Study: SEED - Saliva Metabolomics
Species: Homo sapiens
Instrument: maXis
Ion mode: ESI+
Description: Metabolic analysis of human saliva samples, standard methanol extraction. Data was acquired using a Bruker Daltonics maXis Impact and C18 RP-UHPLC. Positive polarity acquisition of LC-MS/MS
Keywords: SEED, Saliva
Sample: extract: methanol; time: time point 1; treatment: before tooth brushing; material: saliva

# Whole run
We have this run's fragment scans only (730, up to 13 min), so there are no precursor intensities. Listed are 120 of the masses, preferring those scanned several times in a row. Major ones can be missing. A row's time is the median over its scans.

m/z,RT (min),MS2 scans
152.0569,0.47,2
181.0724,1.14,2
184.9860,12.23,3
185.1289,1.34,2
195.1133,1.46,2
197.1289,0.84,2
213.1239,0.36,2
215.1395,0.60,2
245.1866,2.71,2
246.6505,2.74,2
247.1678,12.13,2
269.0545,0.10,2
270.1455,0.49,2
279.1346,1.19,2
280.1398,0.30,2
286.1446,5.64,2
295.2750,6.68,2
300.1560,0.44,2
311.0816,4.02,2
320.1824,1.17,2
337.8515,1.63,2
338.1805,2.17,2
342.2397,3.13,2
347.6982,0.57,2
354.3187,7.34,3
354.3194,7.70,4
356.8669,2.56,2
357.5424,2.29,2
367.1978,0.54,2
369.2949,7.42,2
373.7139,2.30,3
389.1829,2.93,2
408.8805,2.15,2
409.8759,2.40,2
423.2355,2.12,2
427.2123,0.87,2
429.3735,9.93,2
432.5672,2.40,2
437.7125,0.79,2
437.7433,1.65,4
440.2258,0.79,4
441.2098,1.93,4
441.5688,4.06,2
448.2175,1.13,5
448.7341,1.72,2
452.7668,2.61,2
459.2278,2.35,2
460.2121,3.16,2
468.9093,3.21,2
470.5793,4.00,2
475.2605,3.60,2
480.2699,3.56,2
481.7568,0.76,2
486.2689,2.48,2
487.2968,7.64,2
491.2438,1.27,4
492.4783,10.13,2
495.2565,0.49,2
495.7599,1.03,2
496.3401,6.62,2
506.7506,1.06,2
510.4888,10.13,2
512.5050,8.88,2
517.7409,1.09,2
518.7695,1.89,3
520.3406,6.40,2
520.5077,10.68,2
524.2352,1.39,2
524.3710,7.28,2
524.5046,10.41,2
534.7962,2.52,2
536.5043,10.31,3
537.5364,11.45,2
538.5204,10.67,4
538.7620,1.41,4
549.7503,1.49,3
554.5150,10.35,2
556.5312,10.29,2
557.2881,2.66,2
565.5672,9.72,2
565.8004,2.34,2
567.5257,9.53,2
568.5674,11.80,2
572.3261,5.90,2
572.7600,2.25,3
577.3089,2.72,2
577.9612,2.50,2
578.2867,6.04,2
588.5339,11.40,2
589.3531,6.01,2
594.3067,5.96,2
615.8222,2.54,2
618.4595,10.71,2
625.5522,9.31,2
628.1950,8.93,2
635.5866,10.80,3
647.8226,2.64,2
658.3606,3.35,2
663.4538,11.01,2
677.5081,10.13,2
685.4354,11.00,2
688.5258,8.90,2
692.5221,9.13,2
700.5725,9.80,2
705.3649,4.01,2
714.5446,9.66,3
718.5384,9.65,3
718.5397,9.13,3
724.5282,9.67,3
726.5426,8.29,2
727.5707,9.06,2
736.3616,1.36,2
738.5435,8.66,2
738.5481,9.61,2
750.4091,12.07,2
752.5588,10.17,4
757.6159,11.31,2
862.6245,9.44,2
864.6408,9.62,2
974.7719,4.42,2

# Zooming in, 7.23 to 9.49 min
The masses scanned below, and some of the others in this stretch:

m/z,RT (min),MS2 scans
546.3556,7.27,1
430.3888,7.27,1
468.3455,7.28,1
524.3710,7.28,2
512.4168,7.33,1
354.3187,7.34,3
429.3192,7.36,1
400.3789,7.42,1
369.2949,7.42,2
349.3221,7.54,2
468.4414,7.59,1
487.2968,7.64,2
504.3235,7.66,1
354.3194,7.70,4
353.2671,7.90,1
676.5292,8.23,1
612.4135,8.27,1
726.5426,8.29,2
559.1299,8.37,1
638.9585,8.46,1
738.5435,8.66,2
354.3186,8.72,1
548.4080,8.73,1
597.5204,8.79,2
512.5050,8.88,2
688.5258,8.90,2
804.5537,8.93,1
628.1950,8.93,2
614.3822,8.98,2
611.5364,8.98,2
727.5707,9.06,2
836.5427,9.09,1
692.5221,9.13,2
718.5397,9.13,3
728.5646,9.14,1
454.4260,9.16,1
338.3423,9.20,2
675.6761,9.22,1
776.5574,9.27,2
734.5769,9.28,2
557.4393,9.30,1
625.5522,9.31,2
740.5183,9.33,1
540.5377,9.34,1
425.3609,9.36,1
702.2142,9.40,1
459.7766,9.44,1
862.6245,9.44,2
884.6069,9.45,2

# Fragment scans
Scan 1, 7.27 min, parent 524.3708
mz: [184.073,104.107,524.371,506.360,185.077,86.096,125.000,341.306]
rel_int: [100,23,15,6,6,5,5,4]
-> [M+H]+ of LPC 18:0, C26H54NO7P (rule-based lipid annotation). The spectrum gives chain length, not branching or attachment site.
Annotated peaks:
86.096: C5H12N+
104.107: C5H14NO+
125.000: C2H6O4P+
184.073: C5H15NO4P+
506.360: C26H53NO6P+
524.371: C26H55NO7P+ (precursor)

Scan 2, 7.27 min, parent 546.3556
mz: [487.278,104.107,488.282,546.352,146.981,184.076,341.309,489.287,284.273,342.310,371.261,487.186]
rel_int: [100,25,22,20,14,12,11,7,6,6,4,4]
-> Comes out with scan 1, and the two masses fit one molecule, C26H54NO7P, as [M+H]+ there and [M+Na]+ here. C26H54NO7P, [M+Na]+: LPC 18:0 or an isomer (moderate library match).
Annotated peaks:
104.107: C5H14NO+
146.981: C2H5NaO4P+
184.076: C12H10NO+
341.309: C24H39N+•
487.278: C23H45NaO7P+
546.352: C26H54NNaO7P+ (precursor)

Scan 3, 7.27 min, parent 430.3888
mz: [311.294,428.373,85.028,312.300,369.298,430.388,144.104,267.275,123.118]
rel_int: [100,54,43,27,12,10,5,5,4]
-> Tentative composition C25H52NO4+.
Possible structures for C25H52NO4 [M]+ (probability):
bis(2-hydroxyethyl)-methyl-(2-octadecanoyloxyethyl)azanium, CCCCCCCCCCCCCCCCCC(=O)OCC[N+](C)(CCO)CCO (21%)
something else (79%)
Annotated peaks:
85.028: C4H5O2+
311.294: C20H39O2+
430.388: C25H52NO4+ (precursor)

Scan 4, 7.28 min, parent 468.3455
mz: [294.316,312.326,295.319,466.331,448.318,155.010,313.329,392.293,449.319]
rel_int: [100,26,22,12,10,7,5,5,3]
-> Likely the lipid LPE O-18:0 (C23H50NO6P, [M+H]+).
Annotated peaks:
155.010: C3H8O5P+
294.316: C20H40N+
312.326: C20H42NO+
392.293: C20H43NO4P+

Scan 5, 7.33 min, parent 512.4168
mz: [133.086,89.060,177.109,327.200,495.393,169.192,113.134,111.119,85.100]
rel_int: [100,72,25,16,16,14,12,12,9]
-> Likely formula C26H54O8 ([M+NH4]+, ion C26H58NO8+). Class: Organooxygen compounds.
Annotated peaks:
85.100: C6H13+
89.060: C4H9O2+
133.086: C6H13O3+
327.200: C14H31O8+

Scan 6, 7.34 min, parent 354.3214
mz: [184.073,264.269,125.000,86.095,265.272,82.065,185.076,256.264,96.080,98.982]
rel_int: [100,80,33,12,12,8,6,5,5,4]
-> Small ions: 86.095 C5H12N+, 82.065 C5H8N+. No confident formula. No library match.

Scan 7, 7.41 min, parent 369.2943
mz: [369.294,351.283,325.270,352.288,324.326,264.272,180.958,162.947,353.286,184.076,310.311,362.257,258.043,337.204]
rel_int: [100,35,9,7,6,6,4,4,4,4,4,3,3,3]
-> Losses from the precursor: H2O to 351.283. No confident formula. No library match.

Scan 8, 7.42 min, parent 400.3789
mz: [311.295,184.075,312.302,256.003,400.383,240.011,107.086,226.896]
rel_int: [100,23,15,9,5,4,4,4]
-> Ion formula C24H50NO3+; adduct and structure open.
Possible structures for C24H50NO3 [M]+ (probability):
2-hydroxyethyl-dimethyl-(2-octadecanoyloxyethyl)azanium, CCCCCCCCCCCCCCCCCC(=O)OCC[N+](C)(C)CCO (32%)
something else (68%)
Annotated peaks:
311.295: C20H39O2+
400.383: C24H50NO3+ (precursor)

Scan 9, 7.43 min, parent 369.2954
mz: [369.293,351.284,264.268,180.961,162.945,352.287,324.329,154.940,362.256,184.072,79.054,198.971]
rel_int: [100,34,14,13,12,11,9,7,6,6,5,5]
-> Losses from the precursor: H2O to 351.284. Small ions: 79.054 C6H7+. No confident formula. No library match.

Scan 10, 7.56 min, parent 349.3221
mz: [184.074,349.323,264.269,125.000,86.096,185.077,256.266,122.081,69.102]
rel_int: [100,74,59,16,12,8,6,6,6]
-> Small ions: 122.081 C4H12NO3+, 86.096 C5H12N+. No confident formula. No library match.

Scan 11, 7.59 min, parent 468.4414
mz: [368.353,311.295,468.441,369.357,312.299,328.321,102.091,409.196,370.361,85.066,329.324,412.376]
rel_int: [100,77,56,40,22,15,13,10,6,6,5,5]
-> Tentatively CCCCCCCCCCCCCCCCCC(=O)OCCN1C(C)(C)CC(O)CC1(C)C or a related isomer (C29H57NO3, [M+H]+).
Annotated peaks:
85.066: C5H9O+
102.091: C5H12NO+
311.295: C20H39O2+
328.321: C20H42NO2+
368.353: C23H46NO2+
468.441: C29H58NO3+ (precursor)

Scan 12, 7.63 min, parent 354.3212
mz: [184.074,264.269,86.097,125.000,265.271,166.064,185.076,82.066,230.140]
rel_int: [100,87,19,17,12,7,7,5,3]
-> Small ions: 86.097 C5H12N+, 82.066 C5H8N+. No confident formula. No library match.

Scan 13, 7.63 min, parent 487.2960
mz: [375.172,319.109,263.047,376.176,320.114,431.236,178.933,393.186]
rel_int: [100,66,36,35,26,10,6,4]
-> Tentatively CC(C)(C)c1cc2c(c(C(C)(C)C)c1)OP(=O)(O)Oc1c(cc(C(C)(C)C)cc1C(C)(C)C)C2 (C29H43O4P, [M+H]+).
Possible structures for C29H43O4P [M+H]+ (probability):
CC(C)(C)c1cc2c(c(C(C)(C)C)c1)OP(=O)(O)Oc1c(cc(C(C)(C)C)cc1C(C)(C)C)C2 (52%)
CC(C)(C)c1ccc2c(C(C)(C)C)c1Cc1c(C(C)(C)C)ccc(c1C(C)(C)C)OP(=O)(O)O2 (4%)
COP1(=O)Oc2c(cc(C(C)(C)C)cc2C(C)(C)C)-c2cc(C(C)(C)C)cc(C(C)(C)C)c2O1 (4%)
CC(C)(C)c1cc2c(c(C(C)(C)C)c1)Cc1c(cc(C(C)(C)C)cc1C(C)(C)C)OP(=O)(O)O2 (4%)
something else (36%)
Annotated peaks:
263.047: C13H12O4P+
319.109: C17H20O4P+
375.172: C21H28O4P+
431.236: C25H36O4P+

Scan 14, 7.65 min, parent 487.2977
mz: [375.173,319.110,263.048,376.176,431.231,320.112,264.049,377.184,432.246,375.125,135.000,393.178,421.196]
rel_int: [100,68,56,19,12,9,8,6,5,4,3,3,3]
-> Tentatively CC(C)(C)c1cc2c(c(C(C)(C)C)c1)OP(=O)(O)Oc1c(cc(C(C)(C)C)cc1C(C)(C)C)C2 (C29H43O4P, [M+H]+).
Possible structures for C29H43O4P [M+H]+ (probability):
CC(C)(C)c1cc2c(c(C(C)(C)C)c1)OP(=O)(O)Oc1c(cc(C(C)(C)C)cc1C(C)(C)C)C2 (58%)
something else (42%)
Annotated peaks:
319.110: C17H20O4P+
375.173: C21H28O4P+

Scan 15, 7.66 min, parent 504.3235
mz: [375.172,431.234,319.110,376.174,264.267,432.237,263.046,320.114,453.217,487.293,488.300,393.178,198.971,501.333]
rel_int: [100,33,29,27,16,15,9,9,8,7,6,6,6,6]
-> Appears at about the same time as scan 13, and the two masses fit one molecule, C29H43O4P, as [M+H]+ there and [M+NH4]+ here. Tentatively CC(C)(C)c1cc2c(c(C(C)(C)C)c1)OP(=O)(O)Oc1c(cc(C(C)(C)C)cc1C(C)(C)C)C2 (C29H43O4P, [M+NH4]+).
Possible structures for C29H43O4P [M+NH4]+ (probability):
CC(C)(C)c1cc2c(c(C(C)(C)C)c1)OP(=O)(O)Oc1c(cc(C(C)(C)C)cc1C(C)(C)C)C2 (58%)
something else (42%)
Annotated peaks:
263.046: C13H12O4P+
264.267: C18H34N+
319.110: C17H20O4P+
375.172: C21H28O4P+
431.234: C25H36O4P+

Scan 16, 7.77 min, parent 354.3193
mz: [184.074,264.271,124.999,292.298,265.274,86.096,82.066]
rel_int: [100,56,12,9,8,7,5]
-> Small ions: 86.096 C5H12N+, 82.066 C5H8N+. No confident formula. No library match.

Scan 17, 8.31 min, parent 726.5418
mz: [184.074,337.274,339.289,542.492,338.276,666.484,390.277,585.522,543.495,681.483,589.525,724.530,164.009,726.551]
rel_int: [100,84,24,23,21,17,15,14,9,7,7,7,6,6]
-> Ion formula C41H77NO7P+; adduct and structure open. Class: Glycerophospholipids.
Annotated peaks:
184.074: C5H15NO4P+
337.274: C21H37O3+
339.289: C21H39O3+
542.492: C36H64NO2+
585.522: C39H69O3+
666.484: C38H69NO6P+
681.483: C39H70O7P+
726.551: C41H77NO7P+ (precursor)

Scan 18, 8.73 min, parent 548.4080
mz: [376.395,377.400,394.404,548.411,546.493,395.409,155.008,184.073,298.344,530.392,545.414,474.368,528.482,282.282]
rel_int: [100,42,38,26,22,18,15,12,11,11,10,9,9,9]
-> Likely the lipid LPE O-24:2 (C29H58NO6P, [M+H]+).
Annotated peaks:
184.073: C5H15NO4P+
376.395: C26H50N+
394.404: C26H52NO+
474.368: C26H53NO4P+
548.411: C29H59NO6P+ (precursor)

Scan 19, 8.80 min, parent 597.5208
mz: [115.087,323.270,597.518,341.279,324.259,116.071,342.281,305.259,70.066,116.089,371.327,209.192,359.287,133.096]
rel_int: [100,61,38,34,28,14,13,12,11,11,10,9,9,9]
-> Likely formula C35H68N2O5 ([M+H]+, ion C35H69N2O5+).
Possible structures for C35H68N2O5 [M+H]+ (probability):
CCCCCCCCCCCCCCCC(=O)OC(CCCCCCCCCCC)CC(=O)NC(CCCN)C(=O)O (in silico) (19%)
CCCCCCCCCCCCCCCC(=O)OC(CCCCCC)CCCCCCC(=O)NC(CCCN)C(=O)O (4%)
CCCCCCCCCCCCCCCC(=O)NCCCC(NC(=O)CC(O)CCCCCCCCCCC)C(=O)O (in silico) (3%)
something else (74%)
Annotated peaks:
70.066: C4H8N+
115.087: C5H11N2O+
116.071: C5H10NO2+
305.259: C19H33N2O+
323.270: C19H35N2O2+
341.279: C19H37N2O3+
371.327: C21H43N2O3+
597.518: C35H69N2O5+ (precursor)

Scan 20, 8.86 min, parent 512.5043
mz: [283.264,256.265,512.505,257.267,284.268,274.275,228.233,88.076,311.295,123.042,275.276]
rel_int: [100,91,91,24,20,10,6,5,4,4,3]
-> Ion formula C32H66NO3+; adduct and structure open.
Annotated peaks:
88.076: C4H10NO+
228.233: C14H30NO+
256.265: C16H34NO+
274.275: C16H36NO2+
283.264: C18H35O2+
311.295: C20H39O2+
512.505: C32H66NO3+ (precursor)

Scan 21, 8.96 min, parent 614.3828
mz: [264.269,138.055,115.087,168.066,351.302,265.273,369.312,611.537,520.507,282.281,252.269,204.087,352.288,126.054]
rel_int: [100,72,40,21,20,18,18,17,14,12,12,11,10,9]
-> Small ions: 115.087 C5H11N2O+. No confident formula. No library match.

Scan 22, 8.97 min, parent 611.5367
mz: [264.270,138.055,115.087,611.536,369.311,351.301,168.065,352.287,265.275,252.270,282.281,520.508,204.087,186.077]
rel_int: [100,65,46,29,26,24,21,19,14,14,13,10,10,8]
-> Tentative composition C36H71N2O5+.
Possible structures for C36H70N2O5 [M+H]+ (probability):
CCCCCCCCCCCCCC(CC(=O)NC(CCCN)C(=O)O)OC(=O)CCCCCCCCCCCC(C)C (in silico) (8%)
CC(C)CCCCCCCCCCCC(=O)OC(CCCCCCCCCCC(C)C)CC(=O)NC(CCCN)C(=O)O (in silico) (6%)
something else (86%)
Annotated peaks:
115.087: C5H11N2O+
138.055: C7H8NO2+
168.065: C8H10NO3+
186.077: C8H12NO4+
204.087: C8H14NO5+
252.270: C17H34N+
264.270: C18H34N+
282.281: C18H36NO+
351.301: C21H39N2O2+
369.311: C21H41N2O3+
520.508: C34H66NO2+
611.536: C36H71N2O5+ (precursor)

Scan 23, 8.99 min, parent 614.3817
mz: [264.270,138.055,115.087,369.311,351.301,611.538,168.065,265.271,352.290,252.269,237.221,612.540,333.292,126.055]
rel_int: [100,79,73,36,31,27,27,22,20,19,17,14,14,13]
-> Small ions: 115.087 C5H11N2O+. No confident formula. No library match.

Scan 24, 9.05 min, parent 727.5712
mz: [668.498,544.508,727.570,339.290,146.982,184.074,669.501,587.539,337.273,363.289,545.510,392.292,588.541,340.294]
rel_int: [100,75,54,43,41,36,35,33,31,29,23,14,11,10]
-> Likely formula C39H81N2O6P ([M+Na]+, ion C39H81N2NaO6P+). This scan alone may not settle the call.
Annotated peaks:
146.982: C2H5NaO4P+
668.498: C36H72NNaO6P+
727.570: C39H81N2NaO6P+ (precursor)

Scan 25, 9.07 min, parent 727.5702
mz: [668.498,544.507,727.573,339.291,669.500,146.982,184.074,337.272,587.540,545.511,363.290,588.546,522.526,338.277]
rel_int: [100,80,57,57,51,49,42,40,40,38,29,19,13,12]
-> Likely formula C39H81N2O6P ([M+Na]+, ion C39H81N2NaO6P+). This scan alone may not settle the call.
Annotated peaks:
146.982: C2H5NaO4P+
522.526: C34H68NO2+
668.498: C36H72NNaO6P+
727.573: C39H81N2NaO6P+ (precursor)

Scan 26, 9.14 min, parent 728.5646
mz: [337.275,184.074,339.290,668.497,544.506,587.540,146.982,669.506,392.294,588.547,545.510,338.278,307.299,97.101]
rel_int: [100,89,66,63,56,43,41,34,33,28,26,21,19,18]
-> Ion formula C41H79NO7P+; adduct and structure open. This scan alone may not settle the call.
Annotated peaks:
97.101: C7H13+
184.074: C5H15NO4P+
307.299: C21H39O+
337.275: C21H37O3+
339.290: C21H39O3+
587.540: C39H71O3+
588.547: C35H75NO3P+
669.506: C38H72NO6P+•

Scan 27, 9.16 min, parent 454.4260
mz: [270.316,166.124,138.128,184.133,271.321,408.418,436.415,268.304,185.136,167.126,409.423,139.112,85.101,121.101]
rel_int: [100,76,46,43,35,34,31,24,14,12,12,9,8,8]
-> Tentatively 10-(octadecylamino)-10-oxodecanoic acid, CCCCCCCCCCCCCCCCCCNC(=O)CCCCCCCCC(=O)O or a related isomer (C28H55NO3, [M+H]+).
Annotated peaks:
85.101: C6H13+
121.101: C9H13+
138.128: C9H16N+
139.112: C9H15O+
166.124: C10H16NO+
184.133: C10H18NO2+
270.316: C18H40N+
408.418: C27H54NO+
436.415: C28H54NO2+

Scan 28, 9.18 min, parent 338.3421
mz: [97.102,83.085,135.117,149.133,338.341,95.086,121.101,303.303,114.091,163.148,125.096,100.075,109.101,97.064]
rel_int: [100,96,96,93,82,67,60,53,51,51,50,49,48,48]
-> Likely formula C22H43NO ([M+H]+, ion C22H44NO+). Class: Fatty Acyls.
Annotated peaks:
83.085: C6H11+
95.086: C7H11+
97.064: C6H9O+
97.102: C7H13+
100.075: C5H10NO+
109.101: C8H13+
114.091: C6H12NO+
121.101: C9H13+
125.096: C8H13O+
135.117: C10H15+
149.133: C11H17+
163.148: C12H19+
338.341: C22H44NO+ (precursor)

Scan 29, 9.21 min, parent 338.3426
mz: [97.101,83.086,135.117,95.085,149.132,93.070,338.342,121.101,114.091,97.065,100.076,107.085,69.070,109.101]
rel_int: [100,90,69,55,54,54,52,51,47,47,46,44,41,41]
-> Likely formula C22H43NO ([M+H]+, ion C22H44NO+). Class: Fatty Acyls.
Annotated peaks:
69.070: C5H9+
83.086: C6H11+
93.070: C7H9+
95.085: C7H11+
97.065: C6H9O+
97.101: C7H13+
100.076: C5H10NO+
107.085: C8H11+
109.101: C8H13+
114.091: C6H12NO+
121.101: C9H13+
135.117: C10H15+
149.132: C11H17+
338.342: C22H44NO+ (precursor)

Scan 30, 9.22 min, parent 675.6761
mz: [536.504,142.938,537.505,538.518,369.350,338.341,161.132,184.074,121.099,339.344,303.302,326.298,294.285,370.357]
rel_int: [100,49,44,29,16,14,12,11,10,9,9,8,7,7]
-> Reads as inorganic or metal-containing ion.

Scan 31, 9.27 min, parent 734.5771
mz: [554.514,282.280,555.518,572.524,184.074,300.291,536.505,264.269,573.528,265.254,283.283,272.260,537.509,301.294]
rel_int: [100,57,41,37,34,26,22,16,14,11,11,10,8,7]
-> Losses from the precursor: C6H10O5 to 572.524, C6H12O6 to 554.514. No confident formula. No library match.

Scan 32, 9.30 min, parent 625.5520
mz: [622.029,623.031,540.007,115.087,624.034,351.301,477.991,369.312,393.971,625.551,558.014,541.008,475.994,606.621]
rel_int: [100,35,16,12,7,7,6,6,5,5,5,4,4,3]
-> Ion formula C37H73N2O5+; adduct and structure open. Much of the strong signal is not assigned to this ion.

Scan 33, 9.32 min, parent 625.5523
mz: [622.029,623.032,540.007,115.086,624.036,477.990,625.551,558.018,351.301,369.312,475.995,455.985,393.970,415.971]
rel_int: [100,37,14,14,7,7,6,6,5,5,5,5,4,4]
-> Ion formula C37H73N2O5+; adduct and structure open. Much of the strong signal is not assigned to this ion.

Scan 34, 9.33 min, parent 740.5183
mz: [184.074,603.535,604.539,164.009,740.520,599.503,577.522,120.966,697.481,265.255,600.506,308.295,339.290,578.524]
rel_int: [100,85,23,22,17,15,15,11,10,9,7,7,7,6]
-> Tentative composition C39H76NNaO8P+. Another ion of the same compound would help confirm this.
Annotated peaks:
164.009: C2H8NNaO4P+
308.295: C20H38NO+
339.290: C21H39O3+
577.522: C37H69O4+
599.503: C37H68NaO4+
603.535: C37H72NaO4+
697.481: C37H71NaO8P+

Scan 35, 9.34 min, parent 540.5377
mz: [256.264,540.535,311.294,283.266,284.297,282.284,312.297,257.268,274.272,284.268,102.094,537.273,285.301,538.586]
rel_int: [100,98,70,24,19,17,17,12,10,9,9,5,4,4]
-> Ranked ion formulas (unconfirmed): C34H70NO3+, score 0.45. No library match.

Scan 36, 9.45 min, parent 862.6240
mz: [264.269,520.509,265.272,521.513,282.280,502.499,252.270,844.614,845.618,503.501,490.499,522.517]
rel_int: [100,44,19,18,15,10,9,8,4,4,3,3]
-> [M+H]+ of Hex2Cer 18:1;O2/16:0, C46H87NO13; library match, given at the level the spectrum supports. Double-bond positions are not determined.
Annotated peaks:
252.270: C17H34N+
264.269: C18H34N+
282.280: C18H36NO+
490.499: C33H64NO+
502.499: C34H64NO+
520.509: C34H66NO2+
844.614: C46H86NO12+

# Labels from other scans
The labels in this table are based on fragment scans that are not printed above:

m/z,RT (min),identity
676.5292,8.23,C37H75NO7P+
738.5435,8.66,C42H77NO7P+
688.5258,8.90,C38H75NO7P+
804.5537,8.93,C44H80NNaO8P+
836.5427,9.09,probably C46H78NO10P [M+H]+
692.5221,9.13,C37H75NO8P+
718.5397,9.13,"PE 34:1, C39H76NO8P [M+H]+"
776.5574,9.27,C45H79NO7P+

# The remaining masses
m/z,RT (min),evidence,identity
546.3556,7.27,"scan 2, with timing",probably [M+Na]+ of the molecule that gives 524.3710 (LPC 18:0)
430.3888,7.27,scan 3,tentatively C25H52NO4+
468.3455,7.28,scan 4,"likely LPE O-18:0, C23H50NO6P [M+H]+"
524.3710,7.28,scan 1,"LPC 18:0, C26H54NO7P [M+H]+"
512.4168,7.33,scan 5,probably C26H54O8 [M+NH4]+
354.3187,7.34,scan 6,unknown
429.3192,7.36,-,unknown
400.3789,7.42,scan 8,C24H50NO3+
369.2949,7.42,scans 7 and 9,unknown
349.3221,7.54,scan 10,unknown
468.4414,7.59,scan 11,"tentatively CCCCCCCCCCCCCCCCCC(=O)OCCN1C(C)(C)CC(O)CC1(C)C or an isomer, C29H57NO3 [M+H]+, usually a lab contaminant"
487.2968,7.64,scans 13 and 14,"tentatively CC(C)(C)c1cc2c(c(C(C)(C)C)c1)OP(=O)(O)Oc1c(cc(C(C)(C)C)cc1C(C)(C)C)C2, C29H43O4P [M+H]+, usually a lab contaminant"
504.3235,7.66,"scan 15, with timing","probably [M+NH4]+ of the molecule that gives 487.2968 (C29H43O4P), usually a lab contaminant"
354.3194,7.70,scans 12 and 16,unknown
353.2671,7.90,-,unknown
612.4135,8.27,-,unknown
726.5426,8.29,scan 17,C41H77NO7P+
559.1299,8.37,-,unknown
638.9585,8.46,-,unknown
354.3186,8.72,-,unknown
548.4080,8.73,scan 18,"likely LPE O-24:2, C29H58NO6P [M+H]+"
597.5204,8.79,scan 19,probably C35H68N2O5 [M+H]+
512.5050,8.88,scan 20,C32H66NO3+
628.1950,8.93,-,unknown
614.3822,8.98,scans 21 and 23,unknown
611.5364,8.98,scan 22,tentatively C36H71N2O5+
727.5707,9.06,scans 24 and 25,probably C39H81N2O6P [M+Na]+
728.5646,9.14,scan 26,probably C41H79NO7P+
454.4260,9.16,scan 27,"tentatively 10-(octadecylamino)-10-oxodecanoic acid or an isomer, C28H55NO3 [M+H]+, usually a lab contaminant"
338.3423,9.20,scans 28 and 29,probably C22H43NO [M+H]+
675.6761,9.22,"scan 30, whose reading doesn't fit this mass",unknown
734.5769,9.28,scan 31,unknown
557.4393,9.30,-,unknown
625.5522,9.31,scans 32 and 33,probably C37H73N2O5+ (the spectrum may be mixed)
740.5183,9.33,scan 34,tentatively C39H76NNaO8P+
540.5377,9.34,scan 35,unknown
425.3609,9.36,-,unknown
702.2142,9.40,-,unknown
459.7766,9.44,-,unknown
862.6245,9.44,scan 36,"putatively Hex2Cer 18:1;O2/16:0, C46H87NO13 [M+H]+"
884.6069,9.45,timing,probably [M+Na]+ of the molecule that gives 862.6245 (putatively Hex2Cer 18:1;O2/16:0)

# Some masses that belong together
- At 7.28 min, 2 masses probably come from one molecule, LPC 18:0 (C26H54NO7P): 524.3710 [M+H]+ and 546.3556 [M+Na]+.
- At 7.64 min, 2 masses probably come from one molecule, tentatively CC(C)(C)c1cc2c(c(C(C)(C)C)c1)OP(=O)(O)Oc1c(cc(C(C)(C)C)cc1C(C)(C)C)C2 (C29H43O4P), usually a lab contaminant: 487.2968 [M+H]+ and 504.3235 [M+NH4]+.
- At 9.44 min, 2 masses probably come from one molecule, putatively Hex2Cer 18:1;O2/16:0 (C46H87NO13): 862.6245 [M+H]+ and 884.6069 [M+Na]+.